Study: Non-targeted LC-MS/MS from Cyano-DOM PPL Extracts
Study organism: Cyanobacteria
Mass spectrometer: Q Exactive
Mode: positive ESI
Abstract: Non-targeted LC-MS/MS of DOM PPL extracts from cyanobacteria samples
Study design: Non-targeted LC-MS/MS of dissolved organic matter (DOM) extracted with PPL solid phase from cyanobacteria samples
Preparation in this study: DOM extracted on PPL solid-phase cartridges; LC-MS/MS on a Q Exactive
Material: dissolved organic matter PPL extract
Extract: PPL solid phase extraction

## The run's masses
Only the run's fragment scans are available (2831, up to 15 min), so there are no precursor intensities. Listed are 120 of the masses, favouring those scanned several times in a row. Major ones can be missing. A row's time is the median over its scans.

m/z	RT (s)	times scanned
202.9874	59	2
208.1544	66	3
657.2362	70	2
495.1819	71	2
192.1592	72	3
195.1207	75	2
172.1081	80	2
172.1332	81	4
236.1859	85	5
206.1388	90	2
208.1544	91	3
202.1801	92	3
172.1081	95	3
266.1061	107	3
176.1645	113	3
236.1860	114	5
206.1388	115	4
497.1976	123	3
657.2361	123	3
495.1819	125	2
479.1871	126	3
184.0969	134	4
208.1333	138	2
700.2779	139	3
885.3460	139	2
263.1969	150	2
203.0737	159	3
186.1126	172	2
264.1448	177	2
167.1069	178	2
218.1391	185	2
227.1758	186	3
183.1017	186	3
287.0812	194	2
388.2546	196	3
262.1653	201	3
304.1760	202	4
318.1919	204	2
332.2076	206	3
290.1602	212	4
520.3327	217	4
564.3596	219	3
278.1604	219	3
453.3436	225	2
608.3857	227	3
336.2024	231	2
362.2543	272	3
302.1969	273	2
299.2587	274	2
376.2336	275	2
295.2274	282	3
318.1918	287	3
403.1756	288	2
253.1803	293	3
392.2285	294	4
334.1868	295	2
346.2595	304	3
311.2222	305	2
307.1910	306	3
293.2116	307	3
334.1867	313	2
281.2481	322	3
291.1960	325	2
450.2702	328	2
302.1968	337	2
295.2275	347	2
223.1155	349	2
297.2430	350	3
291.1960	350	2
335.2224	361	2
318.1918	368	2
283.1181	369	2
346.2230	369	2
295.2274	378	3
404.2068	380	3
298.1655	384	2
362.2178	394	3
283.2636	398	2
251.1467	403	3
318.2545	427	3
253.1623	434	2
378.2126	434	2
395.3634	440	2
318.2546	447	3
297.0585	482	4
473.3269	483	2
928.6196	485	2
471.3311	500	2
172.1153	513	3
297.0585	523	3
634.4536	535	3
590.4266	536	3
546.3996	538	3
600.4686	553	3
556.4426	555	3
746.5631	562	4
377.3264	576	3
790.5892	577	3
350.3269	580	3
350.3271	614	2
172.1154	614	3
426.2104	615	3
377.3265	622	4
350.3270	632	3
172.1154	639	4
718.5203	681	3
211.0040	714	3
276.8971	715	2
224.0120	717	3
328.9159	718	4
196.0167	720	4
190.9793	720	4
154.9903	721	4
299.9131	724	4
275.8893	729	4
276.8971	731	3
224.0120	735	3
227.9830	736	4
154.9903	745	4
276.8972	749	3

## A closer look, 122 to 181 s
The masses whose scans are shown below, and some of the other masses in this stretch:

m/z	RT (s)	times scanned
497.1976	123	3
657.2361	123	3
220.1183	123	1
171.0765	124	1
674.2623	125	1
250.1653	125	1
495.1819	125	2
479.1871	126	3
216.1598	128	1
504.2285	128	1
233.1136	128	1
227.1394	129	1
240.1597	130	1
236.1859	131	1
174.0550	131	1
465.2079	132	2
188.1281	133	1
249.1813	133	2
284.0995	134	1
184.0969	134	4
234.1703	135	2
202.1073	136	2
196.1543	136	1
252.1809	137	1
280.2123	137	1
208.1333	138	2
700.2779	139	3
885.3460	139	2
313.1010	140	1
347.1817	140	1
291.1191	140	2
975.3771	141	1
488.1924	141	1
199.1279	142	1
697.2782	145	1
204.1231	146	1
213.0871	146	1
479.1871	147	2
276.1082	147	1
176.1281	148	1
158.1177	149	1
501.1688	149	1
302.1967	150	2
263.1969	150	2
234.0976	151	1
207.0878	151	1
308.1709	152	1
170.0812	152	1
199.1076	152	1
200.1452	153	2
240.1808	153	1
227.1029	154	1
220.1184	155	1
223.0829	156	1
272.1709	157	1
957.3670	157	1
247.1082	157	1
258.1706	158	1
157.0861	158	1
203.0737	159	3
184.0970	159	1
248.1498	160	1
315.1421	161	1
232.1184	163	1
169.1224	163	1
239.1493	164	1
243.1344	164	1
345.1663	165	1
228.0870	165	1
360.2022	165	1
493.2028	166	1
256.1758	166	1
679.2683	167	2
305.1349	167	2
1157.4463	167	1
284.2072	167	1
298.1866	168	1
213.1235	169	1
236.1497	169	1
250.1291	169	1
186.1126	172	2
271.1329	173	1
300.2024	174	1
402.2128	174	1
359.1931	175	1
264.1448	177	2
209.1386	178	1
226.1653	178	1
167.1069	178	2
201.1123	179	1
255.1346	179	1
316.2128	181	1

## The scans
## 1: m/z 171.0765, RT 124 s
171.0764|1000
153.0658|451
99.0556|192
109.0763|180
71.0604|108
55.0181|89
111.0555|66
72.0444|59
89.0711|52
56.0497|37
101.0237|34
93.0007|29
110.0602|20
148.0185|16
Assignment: Composition C7H11N2O3+; not identified further. Confidence 1.00.
Assigned peaks: 55.0181: C3H3O+; 56.0497: C3H6N+; 71.0604: C3H7N2+; 72.0444: C3H6NO+; 89.0711: C3H9N2O+; 99.0556: C4H7N2O+; 101.0237: C4H5O3+; 109.0763: C6H9N2+; 110.0602: C6H8NO+; 111.0555: C5H7N2O+; 153.0658: C7H9N2O2+; 171.0764: C7H11N2O3+ (precursor)

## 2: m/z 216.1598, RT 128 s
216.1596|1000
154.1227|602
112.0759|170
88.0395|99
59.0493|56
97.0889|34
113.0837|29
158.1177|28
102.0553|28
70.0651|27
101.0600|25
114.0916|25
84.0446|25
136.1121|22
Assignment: Composition C11H22NO3+; not identified further. Confidence 1.00.
Assigned peaks: 59.0493: C3H7O+; 70.0651: C4H8N+; 84.0446: C4H6NO+; 88.0395: C3H6NO2+; 101.0600: C5H9O2+; 102.0553: C4H8NO2+; 112.0759: C6H10NO+; 114.0916: C6H12NO+; 154.1227: C9H16NO+; 158.1177: C8H16NO2+; 216.1596: C11H22NO3+ (precursor)

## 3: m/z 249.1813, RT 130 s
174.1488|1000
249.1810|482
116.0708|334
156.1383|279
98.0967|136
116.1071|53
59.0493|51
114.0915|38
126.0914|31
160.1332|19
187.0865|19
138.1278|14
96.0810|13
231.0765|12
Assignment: C11H25N2O4+; most likely C11H24N2O4 as [M+H]+. No structure assigned. Confidence 0.99.
Assigned peaks: 59.0493: C3H7O+; 98.0967: C6H12N+; 116.0708: C5H10NO2+; 116.1071: C6H14NO+; 156.1383: C9H18NO+; 174.1488: C9H20NO2+; 249.1810: C11H25N2O4+ (precursor)

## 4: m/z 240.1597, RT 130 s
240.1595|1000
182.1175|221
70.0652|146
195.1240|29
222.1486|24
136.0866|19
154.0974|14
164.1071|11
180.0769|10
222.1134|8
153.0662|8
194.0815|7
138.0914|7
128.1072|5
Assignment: Composition C13H22NO3+; not identified further. Confidence 1.00.
Assigned peaks: 70.0652: C4H8N+; 164.1071: C10H14NO+; 182.1175: C10H16NO2+; 222.1486: C13H20NO2+; 240.1595: C13H22NO3+ (precursor)

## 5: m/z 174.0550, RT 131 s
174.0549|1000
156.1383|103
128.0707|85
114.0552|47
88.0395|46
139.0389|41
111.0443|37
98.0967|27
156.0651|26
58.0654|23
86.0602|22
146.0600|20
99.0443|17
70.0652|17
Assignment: Tentative composition C10H8NO2+.

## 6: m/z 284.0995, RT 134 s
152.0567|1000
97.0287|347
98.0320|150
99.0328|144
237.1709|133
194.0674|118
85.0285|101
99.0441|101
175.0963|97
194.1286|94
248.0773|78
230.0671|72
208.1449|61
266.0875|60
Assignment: C10H14N5O5+; most likely C10H13N5O5 as [M+H]+. No structure assigned. Confidence 0.84.
Assigned peaks: 85.0285: C4H5O2+; 97.0287: C5H5O2+; 99.0441: C5H7O2+; 152.0567: C5H6N5O+; 194.0674: C7H8N5O2+; 230.0671: C10H8N5O2+; 248.0773: C10H10N5O3+; 266.0875: C10H12N5O4+

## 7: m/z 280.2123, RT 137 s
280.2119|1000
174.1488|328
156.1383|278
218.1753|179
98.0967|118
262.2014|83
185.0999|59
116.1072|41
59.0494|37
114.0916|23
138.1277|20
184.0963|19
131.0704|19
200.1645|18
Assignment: Composition C13H30NO5+; not identified further. Confidence 0.99.
Assigned peaks: 59.0494: C3H7O+; 98.0967: C6H12N+; 114.0916: C6H12NO+; 116.1072: C6H14NO+; 131.0704: C6H11O3+; 138.1277: C9H16N+; 174.1488: C9H20NO2+; 200.1645: C11H22NO2+; 218.1753: C11H24NO3+; 262.2014: C13H28NO4+; 280.2119: C13H30NO5+ (precursor)

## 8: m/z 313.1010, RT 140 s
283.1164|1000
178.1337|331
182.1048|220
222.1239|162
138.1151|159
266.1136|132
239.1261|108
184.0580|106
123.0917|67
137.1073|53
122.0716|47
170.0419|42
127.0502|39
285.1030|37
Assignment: Composition C11H18N2NaO7+; not identified further. A better scan would help confirm this. Some main peaks are unassigned, so the spectrum may be mixed.

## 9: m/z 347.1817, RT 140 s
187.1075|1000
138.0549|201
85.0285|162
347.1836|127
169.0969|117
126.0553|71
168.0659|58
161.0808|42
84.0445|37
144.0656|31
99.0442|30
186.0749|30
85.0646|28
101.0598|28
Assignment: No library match. Formula candidates: C15H27N2O7+ 0.63. The first would be C15H26N2O7 as [M+H]+. If C15H27N2O7+: assigned ions: 187.1075 C8H15N2O3+, 169.0969 C8H13N2O2+, 168.0659 C8H10NO3+, 161.0808 C7H13O4+, 138.0549 C7H8NO2+, 126.0553 C6H8NO2+, 85.0285 C4H5O2+.

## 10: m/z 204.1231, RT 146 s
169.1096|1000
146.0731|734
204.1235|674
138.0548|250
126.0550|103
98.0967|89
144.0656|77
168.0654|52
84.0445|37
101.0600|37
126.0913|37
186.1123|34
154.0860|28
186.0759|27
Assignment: Tentative composition C9H18NO4+. Confidence 0.69.
Assigned peaks: 98.0967: C6H12N+; 126.0550: C6H8NO2+; 138.0548: C7H8NO2+; 144.0656: C6H10NO3+; 204.1235: C9H18NO4+ (precursor)

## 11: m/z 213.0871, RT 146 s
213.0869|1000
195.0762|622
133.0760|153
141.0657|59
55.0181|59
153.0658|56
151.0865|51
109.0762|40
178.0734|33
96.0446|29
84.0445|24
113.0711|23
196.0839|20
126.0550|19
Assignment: Composition C9H13N2O4+; not identified further. Confidence 0.99.
Assigned peaks: 55.0181: C3H3O+; 96.0446: C5H6NO+; 109.0762: C6H9N2+; 133.0760: C8H9N2+; 141.0657: C6H9N2O2+; 151.0865: C8H11N2O+; 153.0658: C7H9N2O2+; 195.0762: C9H11N2O3+; 213.0869: C9H13N2O4+ (precursor)

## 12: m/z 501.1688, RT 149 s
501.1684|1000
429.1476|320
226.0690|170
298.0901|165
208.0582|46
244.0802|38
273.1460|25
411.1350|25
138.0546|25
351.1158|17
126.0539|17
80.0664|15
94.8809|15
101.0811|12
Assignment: Likely (NAG)(anNAM)-None, CC(=O)NC1C(OC2C3COC(O3)C(NC(C)=O)C2OC(C)C(=O)O)OC(CO)C(O)C1O (C19H30N2O12, [M+Na]+). Confidence 0.77.
Assigned peaks: 138.0546: C7H8NO2+; 208.0582: C8H11NNaO4+; 226.0690: C8H13NNaO5+; 244.0802: C8H15NNaO6+; 298.0901: C11H17NNaO7+; 351.1158: C14H20N2NaO7+; 429.1476: C16H26N2NaO10+; 501.1684: C19H30N2NaO12+ (precursor)
Possible structures for C19H30N2O12 [M+Na]+ (probability): 0.77 (NAG)(anNAM)-None, CC(=O)NC1C(OC2C3COC(O3)C(NC(C)=O)C2OC(C)C(=O)O)OC(CO)C(O)C1O; 0.23 something else

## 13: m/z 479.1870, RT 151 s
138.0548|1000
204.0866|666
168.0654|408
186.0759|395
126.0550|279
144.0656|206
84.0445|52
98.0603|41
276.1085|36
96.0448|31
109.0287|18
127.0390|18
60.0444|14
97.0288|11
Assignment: Appears at about the same time as scan 12, and the two masses fit one molecule, C19H30N2O12, as [M+Na]+ there and [M+H]+ here. Going by this scan only: Likely (NAG)(NAM)-None, CC(=O)NC1C(OC2C(CO)OC(O)C(NC(C)=O)C2OC(C)C(=O)O)OC(CO)C(O)C1O or a close isomer (C19H32N2O13, [M+H-H2O]+). Confidence 0.82. Class: Organooxygen compounds.
Assigned peaks: 84.0445: C4H6NO+; 98.0603: C5H8NO+; 126.0550: C6H8NO2+; 138.0548: C7H8NO2+; 144.0656: C6H10NO3+; 168.0654: C8H10NO3+; 186.0759: C8H12NO4+; 204.0866: C8H14NO5+
Possible structures (probability): 0.48 (NAG)(NAM)-None, CC(=O)NC1C(OC2C(CO)OC(O)C(NC(C)=O)C2OC(C)C(=O)O)OC(CO)C(O)C1O as [M+H-H2O]+; 0.07 (NAG)(anNAM)-None, CC(=O)NC1C(OC2C3COC(O3)C(NC(C)=O)C2OC(C)C(=O)O)OC(CO)C(O)C1O as [M+H]+; 0.07 beta-MurNAc-(1->4)-GlcpNAc, CC(=O)NC1C(O)OC(CO)C(OC2OC(CO)C(O)C(OC(C)C(=O)O)C2NC(C)=O)C1O as [M+H-H2O]+; 0.03 CC(=O)NC1C(OC(=O)C(C)OC2C(O)C(CO)OC(O)C2NC(C)=O)OC(CO)C(O)C1O as [M+H-H2O]+; 0.35 something else

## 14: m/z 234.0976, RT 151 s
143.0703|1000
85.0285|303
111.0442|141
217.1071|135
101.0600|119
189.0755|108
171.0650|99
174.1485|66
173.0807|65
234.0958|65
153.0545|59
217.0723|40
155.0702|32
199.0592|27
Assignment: Composition C9H16NO6+; not identified further. Confidence 0.98.
Assigned peaks: 85.0285: C4H5O2+; 101.0600: C5H9O2+; 111.0442: C6H7O2+; 143.0703: C7H11O3+; 153.0545: C8H9O3+; 171.0650: C8H11O4+; 173.0807: C8H13O4+; 189.0755: C8H13O5+; 234.0958: C9H16NO6+ (precursor)

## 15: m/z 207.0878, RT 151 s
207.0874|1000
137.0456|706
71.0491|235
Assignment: C9H11N4O2+; most likely C9H10N4O2 as [M+H]+. No structure assigned. Confidence 0.95. Class: Imidazopyrimidines.
Assigned peaks: 71.0491: C4H7O+; 137.0456: C5H5N4O+; 207.0874: C9H11N4O2+ (precursor)
Possible structures for C9H10N4O2 [M+H]+ (probability): 0.06 CC(=O)CCn1cnc2c(=O)[nH]cnc21 (in silico); 0.05 CC(=O)CCn1cnc2nc[nH]c(=O)c21 (in silico); 0.89 something else

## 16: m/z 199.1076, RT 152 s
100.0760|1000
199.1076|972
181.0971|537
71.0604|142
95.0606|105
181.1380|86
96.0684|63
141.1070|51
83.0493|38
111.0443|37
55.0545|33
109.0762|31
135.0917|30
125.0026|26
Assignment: Tentative composition C9H15N2O3+. Confidence 0.65.
Assigned peaks: 71.0604: C3H7N2+; 95.0606: C5H7N2+; 100.0760: C5H10NO+; 181.0971: C9H13N2O2+; 199.1076: C9H15N2O3+ (precursor)

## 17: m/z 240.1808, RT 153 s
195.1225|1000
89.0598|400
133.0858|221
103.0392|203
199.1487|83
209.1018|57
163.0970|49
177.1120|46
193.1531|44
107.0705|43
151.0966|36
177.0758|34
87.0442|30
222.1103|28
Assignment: C10H26NO5+; most likely C10H22O5 as [M+NH4]+. No structure assigned. Confidence 0.92. Class: Organooxygen compounds.
Assigned peaks: 89.0598: C4H9O2+; 103.0392: C4H7O3+; 107.0705: C4H11O3+; 163.0970: C7H15O4+; 177.1120: C8H17O4+; 195.1225: C8H19O5+
Possible structures for C10H22O5 [M+NH4]+ (probability): 0.41 3,6,9,12-Tetraoxatetradecan-1-ol, CCOCCOCCOCCOCCO; 0.59 something else

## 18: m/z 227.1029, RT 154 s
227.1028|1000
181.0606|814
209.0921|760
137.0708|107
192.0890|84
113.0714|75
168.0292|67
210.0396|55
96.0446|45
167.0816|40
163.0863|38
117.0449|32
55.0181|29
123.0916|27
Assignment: C10H15N2O4+; most likely C10H14N2O4 as [M+H]+. No structure assigned. Confidence 0.98.
Assigned peaks: 96.0446: C5H6NO+; 113.0714: C5H9N2O+; 137.0708: C7H9N2O+; 163.0863: C9H11N2O+; 167.0816: C8H11N2O2+; 168.0292: C7H6NO4+; 181.0606: C8H9N2O3+; 192.0890: C10H12N2O2+•; 209.0921: C10H13N2O3+; 227.1028: C10H15N2O4+ (precursor)

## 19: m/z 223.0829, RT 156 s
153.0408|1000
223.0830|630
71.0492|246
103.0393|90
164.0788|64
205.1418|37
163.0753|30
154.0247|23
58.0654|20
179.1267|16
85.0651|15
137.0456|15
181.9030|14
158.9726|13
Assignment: C9H11N4O3+; most likely C9H10N4O3 as [M+H]+. No structure assigned. Confidence 0.85. Class: Imidazopyrimidines.
Assigned peaks: 71.0492: C4H7O+; 103.0393: C4H7O3+; 153.0408: C5H5N4O2+; 223.0830: C9H11N4O3+ (precursor)
Possible structures for C9H10N4O3 [M+H]+ (probability): 0.12 1-(3-oxobutyl)-3,7-dihydropurine-2,6-dione, CC(=O)CCn1c(=O)[nH]c2nc[nH]c2c1=O; 0.10 1-(3-oxobutyl)-7,9-dihydropurine-6,8-dione, CC(=O)CCn1cnc2[nH]c(O)nc2c1=O; 0.08 CC(=O)CCn1c(=O)[nH]c(=O)c2[nH]cnc21 (in silico); 0.06 9-(3-oxobutyl)-1,7-dihydropurine-6,8-dione, CC(=O)CCn1c(O)nc2c(O)ncnc21; 0.03 7-(3-oxobutyl)-3H-purine-2,6-dione, CC(=O)CCn1cnc2[nH]c(=O)[nH]c(=O)c21; 0.61 something else

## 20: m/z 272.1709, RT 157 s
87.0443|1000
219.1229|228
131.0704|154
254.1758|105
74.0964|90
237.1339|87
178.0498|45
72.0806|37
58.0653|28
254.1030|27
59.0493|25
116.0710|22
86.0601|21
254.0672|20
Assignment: C10H26NO7+; most likely C10H22O7 as [M+NH4]+. No structure assigned. Confidence 0.79.
Assigned peaks: 87.0443: C4H7O2+; 131.0704: C6H11O3+; 219.1229: C10H19O5+; 237.1339: C10H21O6+

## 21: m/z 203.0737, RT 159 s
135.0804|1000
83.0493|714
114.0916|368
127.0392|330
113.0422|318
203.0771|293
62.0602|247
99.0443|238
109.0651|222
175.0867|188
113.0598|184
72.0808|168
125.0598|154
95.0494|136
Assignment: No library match. No formula scored well. Low-mass fragments fit 127.0392 C6H7O3+, 125.0598 C7H9O2+, 113.0598 C6H9O2+, 109.0651 C7H9O+, 99.0443 C5H7O2+, 95.0494 C6H7O+, 83.0493 C5H7O+.

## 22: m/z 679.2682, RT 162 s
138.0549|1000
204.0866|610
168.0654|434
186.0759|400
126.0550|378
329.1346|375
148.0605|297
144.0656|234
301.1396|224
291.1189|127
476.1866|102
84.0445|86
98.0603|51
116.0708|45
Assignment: (NAG)(anNAM)-Ae, C27H42N4O16, [M+H]+, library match (level 2). SMILES CC(=O)NC1C(OC2C3COC(O3)C(NC(C)=O)C2OC(C)C(=O)NC(C)C(=O)NC(CCC(=O)O)C(=O)O)OC(CO)C(O)C1O. (Organic acids and derivatives / Carboxylic acids and derivatives).
Assigned peaks: 84.0445: C4H6NO+; 98.0603: C5H8NO+; 116.0708: C5H10NO2+; 126.0550: C6H8NO2+; 138.0549: C7H8NO2+; 144.0656: C6H10NO3+; 148.0605: C5H10NO4+; 168.0654: C8H10NO3+; 186.0759: C8H12NO4+; 204.0866: C8H14NO5+ HexNAc oxonium; 291.1189: C11H19N2O7+; 301.1396: C13H21N2O6+; 329.1346: C14H21N2O7+

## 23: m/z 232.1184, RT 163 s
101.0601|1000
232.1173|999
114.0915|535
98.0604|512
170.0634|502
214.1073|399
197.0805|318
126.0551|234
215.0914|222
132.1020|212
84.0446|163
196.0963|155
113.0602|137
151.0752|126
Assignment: Composition C10H18NO5+; not identified further. Confidence 0.99.
Assigned peaks: 84.0446: C4H6NO+; 98.0604: C5H8NO+; 101.0601: C5H9O2+; 113.0602: C6H9O2+; 114.0915: C6H12NO+; 126.0551: C6H8NO2+; 132.1020: C6H14NO2+; 151.0752: C9H11O2+; 196.0963: C10H14NO3+; 197.0805: C10H13O4+; 214.1073: C10H16NO4+; 215.0914: C10H15O5+; 232.1173: C10H18NO5+ (precursor)

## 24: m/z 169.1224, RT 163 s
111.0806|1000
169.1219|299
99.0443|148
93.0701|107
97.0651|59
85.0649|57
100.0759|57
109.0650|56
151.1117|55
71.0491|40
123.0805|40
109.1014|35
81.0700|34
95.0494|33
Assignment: Composition C10H17O2+; not identified further. Confidence 1.00.
Assigned peaks: 71.0491: C4H7O+; 85.0649: C5H9O+; 93.0701: C7H9+; 97.0651: C6H9O+; 99.0443: C5H7O2+; 109.0650: C7H9O+; 111.0806: C7H11O+; 151.1117: C10H15O+; 169.1219: C10H17O2+ (precursor)

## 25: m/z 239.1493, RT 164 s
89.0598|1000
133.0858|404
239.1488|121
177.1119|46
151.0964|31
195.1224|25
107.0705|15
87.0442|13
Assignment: Composition C10H23O6+; not identified further. Confidence 1.00. Class: Organooxygen compounds.
Assigned peaks: 89.0598: C4H9O2+; 133.0858: C6H13O3+; 177.1119: C8H17O4+; 239.1488: C10H23O6+ (precursor)

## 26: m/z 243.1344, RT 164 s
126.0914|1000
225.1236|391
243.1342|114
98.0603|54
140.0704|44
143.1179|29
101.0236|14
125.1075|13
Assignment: C11H19N2O4+; most likely C11H18N2O4 as [M+H]+. No structure assigned. Confidence 0.94.
Assigned peaks: 98.0603: C5H8NO+; 126.0914: C7H12NO+; 140.0704: C7H10NO2+; 225.1236: C11H17N2O3+; 243.1342: C11H19N2O4+ (precursor)
Possible structures for C11H18N2O4 [M+H]+ (probability): 0.21 4-oxo-4-[3-(2-oxopyrrolidin-1-yl)propylamino]butanoic acid, O=C(O)CCC(=O)NCCCN1CCCC1=O (in silico); 0.79 something else

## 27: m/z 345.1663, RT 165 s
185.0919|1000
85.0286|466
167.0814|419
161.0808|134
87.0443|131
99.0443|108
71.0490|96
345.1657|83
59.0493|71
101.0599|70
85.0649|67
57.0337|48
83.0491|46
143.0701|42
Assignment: Formula only (level 4): C15H24N2O7, [M+H]+.
Assigned peaks: 57.0337: C3H5O+; 59.0493: C3H7O+; 71.0490: C4H7O+; 83.0491: C5H7O+; 85.0286: C4H5O2+; 85.0649: C5H9O+; 87.0443: C4H7O2+; 99.0443: C5H7O2+; 101.0599: C5H9O2+; 143.0701: C7H11O3+; 161.0808: C7H13O4+; 167.0814: C8H11N2O2+; 185.0919: C8H13N2O3+; 345.1657: C15H25N2O7+ (precursor)

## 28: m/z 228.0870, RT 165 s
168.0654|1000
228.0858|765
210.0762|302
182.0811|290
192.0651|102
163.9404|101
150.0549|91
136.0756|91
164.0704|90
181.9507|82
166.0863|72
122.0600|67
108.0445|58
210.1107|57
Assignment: C10H14NO5+; most likely C10H13NO5 as [M+H]+. No structure assigned. Confidence 0.91.
Assigned peaks: 108.0445: C6H6NO+; 122.0600: C7H8NO+; 136.0756: C8H10NO+; 150.0549: C8H8NO2+; 164.0704: C9H10NO2+; 166.0863: C9H12NO2+; 168.0654: C8H10NO3+; 182.0811: C9H12NO3+; 192.0651: C10H10NO3+; 210.0762: C10H12NO4+; 228.0858: C10H14NO5+ (precursor)
Possible structures for C10H13NO5 [M+H]+ (probability): 0.07 O=C(O)CCc1c[nH]c(CO)c1CC(=O)O; 0.04 2-[(3-oxocyclohexen-1-yl)amino]butanedioic acid, O=C(O)CC(NC1=CC(=O)CCC1)C(=O)O; 0.89 something else

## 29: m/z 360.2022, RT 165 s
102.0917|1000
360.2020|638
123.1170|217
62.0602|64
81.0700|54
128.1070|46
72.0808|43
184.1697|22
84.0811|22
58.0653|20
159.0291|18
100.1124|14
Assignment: Composition C17H30NO7+; not identified further. Confidence 0.97.
Assigned peaks: 62.0602: C2H8NO+; 72.0808: C4H10N+; 81.0700: C6H9+; 102.0917: C5H12NO+; 123.1170: C9H15+; 128.1070: C7H14NO+; 360.2020: C17H30NO7+ (precursor)

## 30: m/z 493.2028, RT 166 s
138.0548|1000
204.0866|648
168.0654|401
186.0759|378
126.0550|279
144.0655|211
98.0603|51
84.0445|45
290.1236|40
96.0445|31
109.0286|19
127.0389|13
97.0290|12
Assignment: C20H33N2O12+; most likely C20H32N2O12 as [M+H]+. No structure assigned. Confidence 0.93. Class: Organooxygen compounds.
Assigned peaks: 84.0445: C4H6NO+; 98.0603: C5H8NO+; 126.0550: C6H8NO2+; 138.0548: C7H8NO2+; 144.0655: C6H10NO3+; 168.0654: C8H10NO3+; 186.0759: C8H12NO4+; 204.0866: C8H14NO5+

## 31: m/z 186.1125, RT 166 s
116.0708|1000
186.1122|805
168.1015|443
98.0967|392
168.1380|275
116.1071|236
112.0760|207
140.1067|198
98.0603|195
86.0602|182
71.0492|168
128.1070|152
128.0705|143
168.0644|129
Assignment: Composition C9H16NO3+; not identified further. Confidence 1.00.
Assigned peaks: 71.0492: C4H7O+; 86.0602: C4H8NO+; 98.0603: C5H8NO+; 98.0967: C6H12N+; 112.0760: C6H10NO+; 116.0708: C5H10NO2+; 116.1071: C6H14NO+; 128.0705: C6H10NO2+; 128.1070: C7H14NO+; 140.1067: C8H14NO+; 168.1015: C9H14NO2+; 186.1122: C9H16NO3+ (precursor)

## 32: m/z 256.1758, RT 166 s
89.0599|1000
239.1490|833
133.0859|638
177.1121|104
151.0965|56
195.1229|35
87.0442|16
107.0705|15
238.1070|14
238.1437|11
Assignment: Best structure, with high confidence: pentaethylene glycol, OCCOCCOCCOCCOCCO (C10H22O6, [M+NH4]+). Confidence 0.91. Class: Organooxygen compounds.
Assigned peaks: 89.0599: C4H9O2+; 133.0859: C6H13O3+; 151.0965: C6H15O4+; 177.1121: C8H17O4+; 239.1490: C10H23O6+
Possible structures for C10H22O6 [M+NH4]+ (probability): 0.91 pentaethylene glycol, OCCOCCOCCOCCOCCO; 0.09 something else

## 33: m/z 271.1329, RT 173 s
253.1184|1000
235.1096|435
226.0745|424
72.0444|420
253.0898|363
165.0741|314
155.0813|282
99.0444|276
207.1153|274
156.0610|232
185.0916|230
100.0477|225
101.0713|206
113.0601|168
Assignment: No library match. No formula scored well. Losses from the precursor: C2H7N to 226.0745. Low-mass fragments fit 113.0601 C6H9O2+, 101.0713 C4H9N2O+, 99.0444 C5H7O2+, 72.0444 C3H6NO+.

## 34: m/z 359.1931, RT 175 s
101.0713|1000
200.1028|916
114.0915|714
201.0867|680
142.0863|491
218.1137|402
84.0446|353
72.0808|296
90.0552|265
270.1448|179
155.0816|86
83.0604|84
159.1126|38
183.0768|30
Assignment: C15H27N4O6+; most likely C15H26N4O6 as [M+H]+. No structure assigned. Confidence 1.00.
Assigned peaks: 72.0808: C4H10N+; 83.0604: C4H7N2+; 84.0446: C4H6NO+; 90.0552: C3H8NO2+; 101.0713: C4H9N2O+; 114.0915: C6H12NO+; 142.0863: C7H12NO2+; 155.0816: C7H11N2O2+; 200.1028: C8H14N3O3+; 201.0867: C8H13N2O4+; 218.1137: C8H16N3O4+; 270.1448: C12H20N3O4+
Possible structures for C15H26N4O6 [M+H]+ (probability): 0.13 CC(=O)NC(C(=O)NC(CCC(N)=O)C(=O)NC(C)C(=O)O)C(C)C (in silico); 0.87 something else

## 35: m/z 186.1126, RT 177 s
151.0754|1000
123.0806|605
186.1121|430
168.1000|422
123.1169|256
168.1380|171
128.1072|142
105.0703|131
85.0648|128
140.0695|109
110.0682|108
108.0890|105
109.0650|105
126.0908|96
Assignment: C9H16NO3+; most likely C9H15NO3 as [M+H]+. No structure assigned. Confidence 0.82.
Assigned peaks: 85.0648: C5H9O+; 105.0703: C8H9+; 109.0650: C7H9O+; 123.0806: C8H11O+; 126.0908: C7H12NO+; 128.1072: C7H14NO+; 151.0754: C9H11O2+; 186.1121: C9H16NO3+ (precursor)

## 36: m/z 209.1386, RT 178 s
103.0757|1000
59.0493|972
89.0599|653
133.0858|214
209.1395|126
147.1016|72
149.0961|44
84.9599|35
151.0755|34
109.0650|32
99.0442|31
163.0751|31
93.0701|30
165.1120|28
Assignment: Likely COCCOCCOCCOCCO (C9H20O5, [M+H]+). Confidence 0.82. Class: Organooxygen compounds.
Assigned peaks: 59.0493: C3H7O+; 89.0599: C4H9O2+; 103.0757: C5H11O2+; 133.0858: C6H13O3+; 147.1016: C7H15O3+; 209.1395: C9H21O5+ (precursor)
Possible structures for C9H20O5 [M+H]+ (probability): 0.82 COCCOCCOCCOCCO; 0.18 something else

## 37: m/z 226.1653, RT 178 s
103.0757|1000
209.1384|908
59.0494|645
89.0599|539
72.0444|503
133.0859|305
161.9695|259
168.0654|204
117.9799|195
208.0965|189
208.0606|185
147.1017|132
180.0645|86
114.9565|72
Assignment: Appears at about the same time as scan 36, and together they fit one molecule, C9H20O5, as [M+H]+ there and [M+NH4]+ here. So this ion is probably C9H24NO5+.
Assigned peaks: 59.0494: C3H7O+; 89.0599: C4H9O2+; 103.0757: C5H11O2+; 133.0859: C6H13O3+; 147.1017: C7H15O3+; 209.1384: C9H21O5+

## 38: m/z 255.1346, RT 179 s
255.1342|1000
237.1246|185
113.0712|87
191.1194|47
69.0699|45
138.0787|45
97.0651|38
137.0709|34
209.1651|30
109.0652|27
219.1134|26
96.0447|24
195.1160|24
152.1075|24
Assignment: C12H19N2O4+; most likely C12H18N2O4 as [M+H]+. No structure assigned. Confidence 0.73.
Assigned peaks: 69.0699: C5H9+; 96.0447: C5H6NO+; 97.0651: C6H9O+; 109.0652: C7H9O+; 113.0712: C5H9N2O+; 137.0709: C7H9N2O+; 138.0787: C7H10N2O+•; 152.1075: C9H14NO+; 219.1134: C12H15N2O2+; 237.1246: C12H17N2O3+; 255.1342: C12H19N2O4+ (precursor)

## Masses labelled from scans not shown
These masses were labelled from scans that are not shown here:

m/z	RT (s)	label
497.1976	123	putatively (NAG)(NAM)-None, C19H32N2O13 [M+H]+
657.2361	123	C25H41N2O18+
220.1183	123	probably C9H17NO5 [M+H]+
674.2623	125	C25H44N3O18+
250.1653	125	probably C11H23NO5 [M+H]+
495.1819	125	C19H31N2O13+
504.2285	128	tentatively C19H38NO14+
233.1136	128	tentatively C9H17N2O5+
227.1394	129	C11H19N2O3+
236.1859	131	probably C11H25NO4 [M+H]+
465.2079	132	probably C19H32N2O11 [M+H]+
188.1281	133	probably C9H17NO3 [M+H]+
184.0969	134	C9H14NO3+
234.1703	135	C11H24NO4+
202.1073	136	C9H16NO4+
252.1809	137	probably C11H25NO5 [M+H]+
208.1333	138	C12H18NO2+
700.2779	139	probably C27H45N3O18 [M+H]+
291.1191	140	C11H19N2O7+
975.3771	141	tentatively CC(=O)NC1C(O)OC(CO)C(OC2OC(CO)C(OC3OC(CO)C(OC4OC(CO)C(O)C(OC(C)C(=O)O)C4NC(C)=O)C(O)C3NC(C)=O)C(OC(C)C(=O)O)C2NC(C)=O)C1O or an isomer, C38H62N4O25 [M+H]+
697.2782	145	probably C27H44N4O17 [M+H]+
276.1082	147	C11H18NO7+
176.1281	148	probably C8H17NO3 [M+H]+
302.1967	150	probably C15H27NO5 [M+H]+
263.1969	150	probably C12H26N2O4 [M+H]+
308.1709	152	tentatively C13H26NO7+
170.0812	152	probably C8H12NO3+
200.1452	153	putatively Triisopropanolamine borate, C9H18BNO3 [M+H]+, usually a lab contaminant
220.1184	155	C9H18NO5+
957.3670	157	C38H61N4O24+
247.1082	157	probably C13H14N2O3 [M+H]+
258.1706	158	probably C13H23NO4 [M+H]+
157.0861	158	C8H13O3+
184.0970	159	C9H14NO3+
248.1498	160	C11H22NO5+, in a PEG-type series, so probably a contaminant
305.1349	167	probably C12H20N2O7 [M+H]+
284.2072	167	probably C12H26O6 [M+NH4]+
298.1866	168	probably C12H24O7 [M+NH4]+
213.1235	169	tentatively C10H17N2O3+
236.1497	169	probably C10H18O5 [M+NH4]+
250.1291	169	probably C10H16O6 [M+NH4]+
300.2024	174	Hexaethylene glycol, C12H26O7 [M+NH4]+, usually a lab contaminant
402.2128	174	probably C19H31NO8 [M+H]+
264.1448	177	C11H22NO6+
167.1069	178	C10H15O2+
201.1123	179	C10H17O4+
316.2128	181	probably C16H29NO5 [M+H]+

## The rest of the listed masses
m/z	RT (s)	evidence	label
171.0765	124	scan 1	C7H11N2O3+
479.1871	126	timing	probably [M+H-H2O]+ of the molecule that gives 497.1976 (putatively (NAG)(NAM)-None)
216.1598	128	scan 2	C11H22NO3+
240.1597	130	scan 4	C13H22NO3+
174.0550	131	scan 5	tentatively C10H8NO2+
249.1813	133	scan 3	probably C11H24N2O4 [M+H]+
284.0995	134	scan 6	probably C10H13N5O5 [M+H]+
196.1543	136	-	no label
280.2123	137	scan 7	C13H30NO5+
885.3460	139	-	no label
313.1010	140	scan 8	probably C11H18N2NaO7+ (the spectrum may be mixed)
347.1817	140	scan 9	no label
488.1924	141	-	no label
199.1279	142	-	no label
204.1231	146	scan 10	tentatively C9H18NO4+, in a PEG-type series, so probably a contaminant
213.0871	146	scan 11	C9H13N2O4+
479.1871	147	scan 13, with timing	likely (NAG)(NAM)-None or an isomer, C19H32N2O13 [M+H-H2O]+, though it may just be [M+H]+ of the molecule that gives 501.1688 (likely (NAG)(anNAM)-None)
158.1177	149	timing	probably [M+H-H2O]+ of the molecule that gives 176.1281 (C8H17NO3)
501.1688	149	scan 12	likely (NAG)(anNAM)-None, C19H30N2O12 [M+Na]+
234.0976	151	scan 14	C9H16NO6+
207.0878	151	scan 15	probably C9H10N4O2 [M+H]+
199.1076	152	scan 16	tentatively C9H15N2O3+
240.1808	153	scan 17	probably C10H22O5 [M+NH4]+
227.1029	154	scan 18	probably C10H14N2O4 [M+H]+
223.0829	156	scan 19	probably C9H10N4O3 [M+H]+
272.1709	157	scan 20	probably C10H22O7 [M+NH4]+
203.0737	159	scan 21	no label
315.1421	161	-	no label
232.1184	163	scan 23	C10H18NO5+
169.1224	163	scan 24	C10H17O2+
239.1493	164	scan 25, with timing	probably [M+H]+ of the molecule that gives 256.1758 (pentaethylene glycol), usually a lab contaminant
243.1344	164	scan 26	probably C11H18N2O4 [M+H]+
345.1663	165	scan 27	probably C15H24N2O7 [M+H]+
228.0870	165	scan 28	probably C10H13NO5 [M+H]+
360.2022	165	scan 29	C17H30NO7+
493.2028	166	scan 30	probably C20H32N2O12 [M+H]+
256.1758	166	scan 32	pentaethylene glycol, C10H22O6 [M+NH4]+, usually a lab contaminant
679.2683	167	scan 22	putatively (NAG)(anNAM)-Ae, C27H42N4O16 [M+H]+
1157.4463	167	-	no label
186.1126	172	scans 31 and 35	probably C9H15NO3 [M+H]+
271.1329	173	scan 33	no label
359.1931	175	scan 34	probably C15H26N4O6 [M+H]+
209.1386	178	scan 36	likely COCCOCCOCCOCCO, C9H20O5 [M+H]+, usually a lab contaminant
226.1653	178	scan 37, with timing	probably [M+NH4]+ of the molecule that gives 209.1386 (likely COCCOCCOCCOCCO), usually a lab contaminant
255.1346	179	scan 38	probably C12H18N2O4 [M+H]+

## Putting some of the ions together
- At 123 s, 2 masses probably come from one molecule, putatively (NAG)(NAM)-None (C19H32N2O13): 497.1976 [M+H]+ and 479.1871 [M+H-H2O]+.
- At 148 s, 2 masses probably come from one molecule, C8H17NO3: 176.1281 [M+H]+ and 158.1177 [M+H-H2O]+.
- At 166 s, 2 masses probably come from one molecule, pentaethylene glycol (C10H22O6), usually a lab contaminant: 256.1758 [M+NH4]+ and 239.1493 [M+H]+.
- At 178 s, 2 masses probably come from one molecule, likely COCCOCCOCCOCCO (C9H20O5), usually a lab contaminant: 209.1386 [M+H]+ and 226.1653 [M+NH4]+.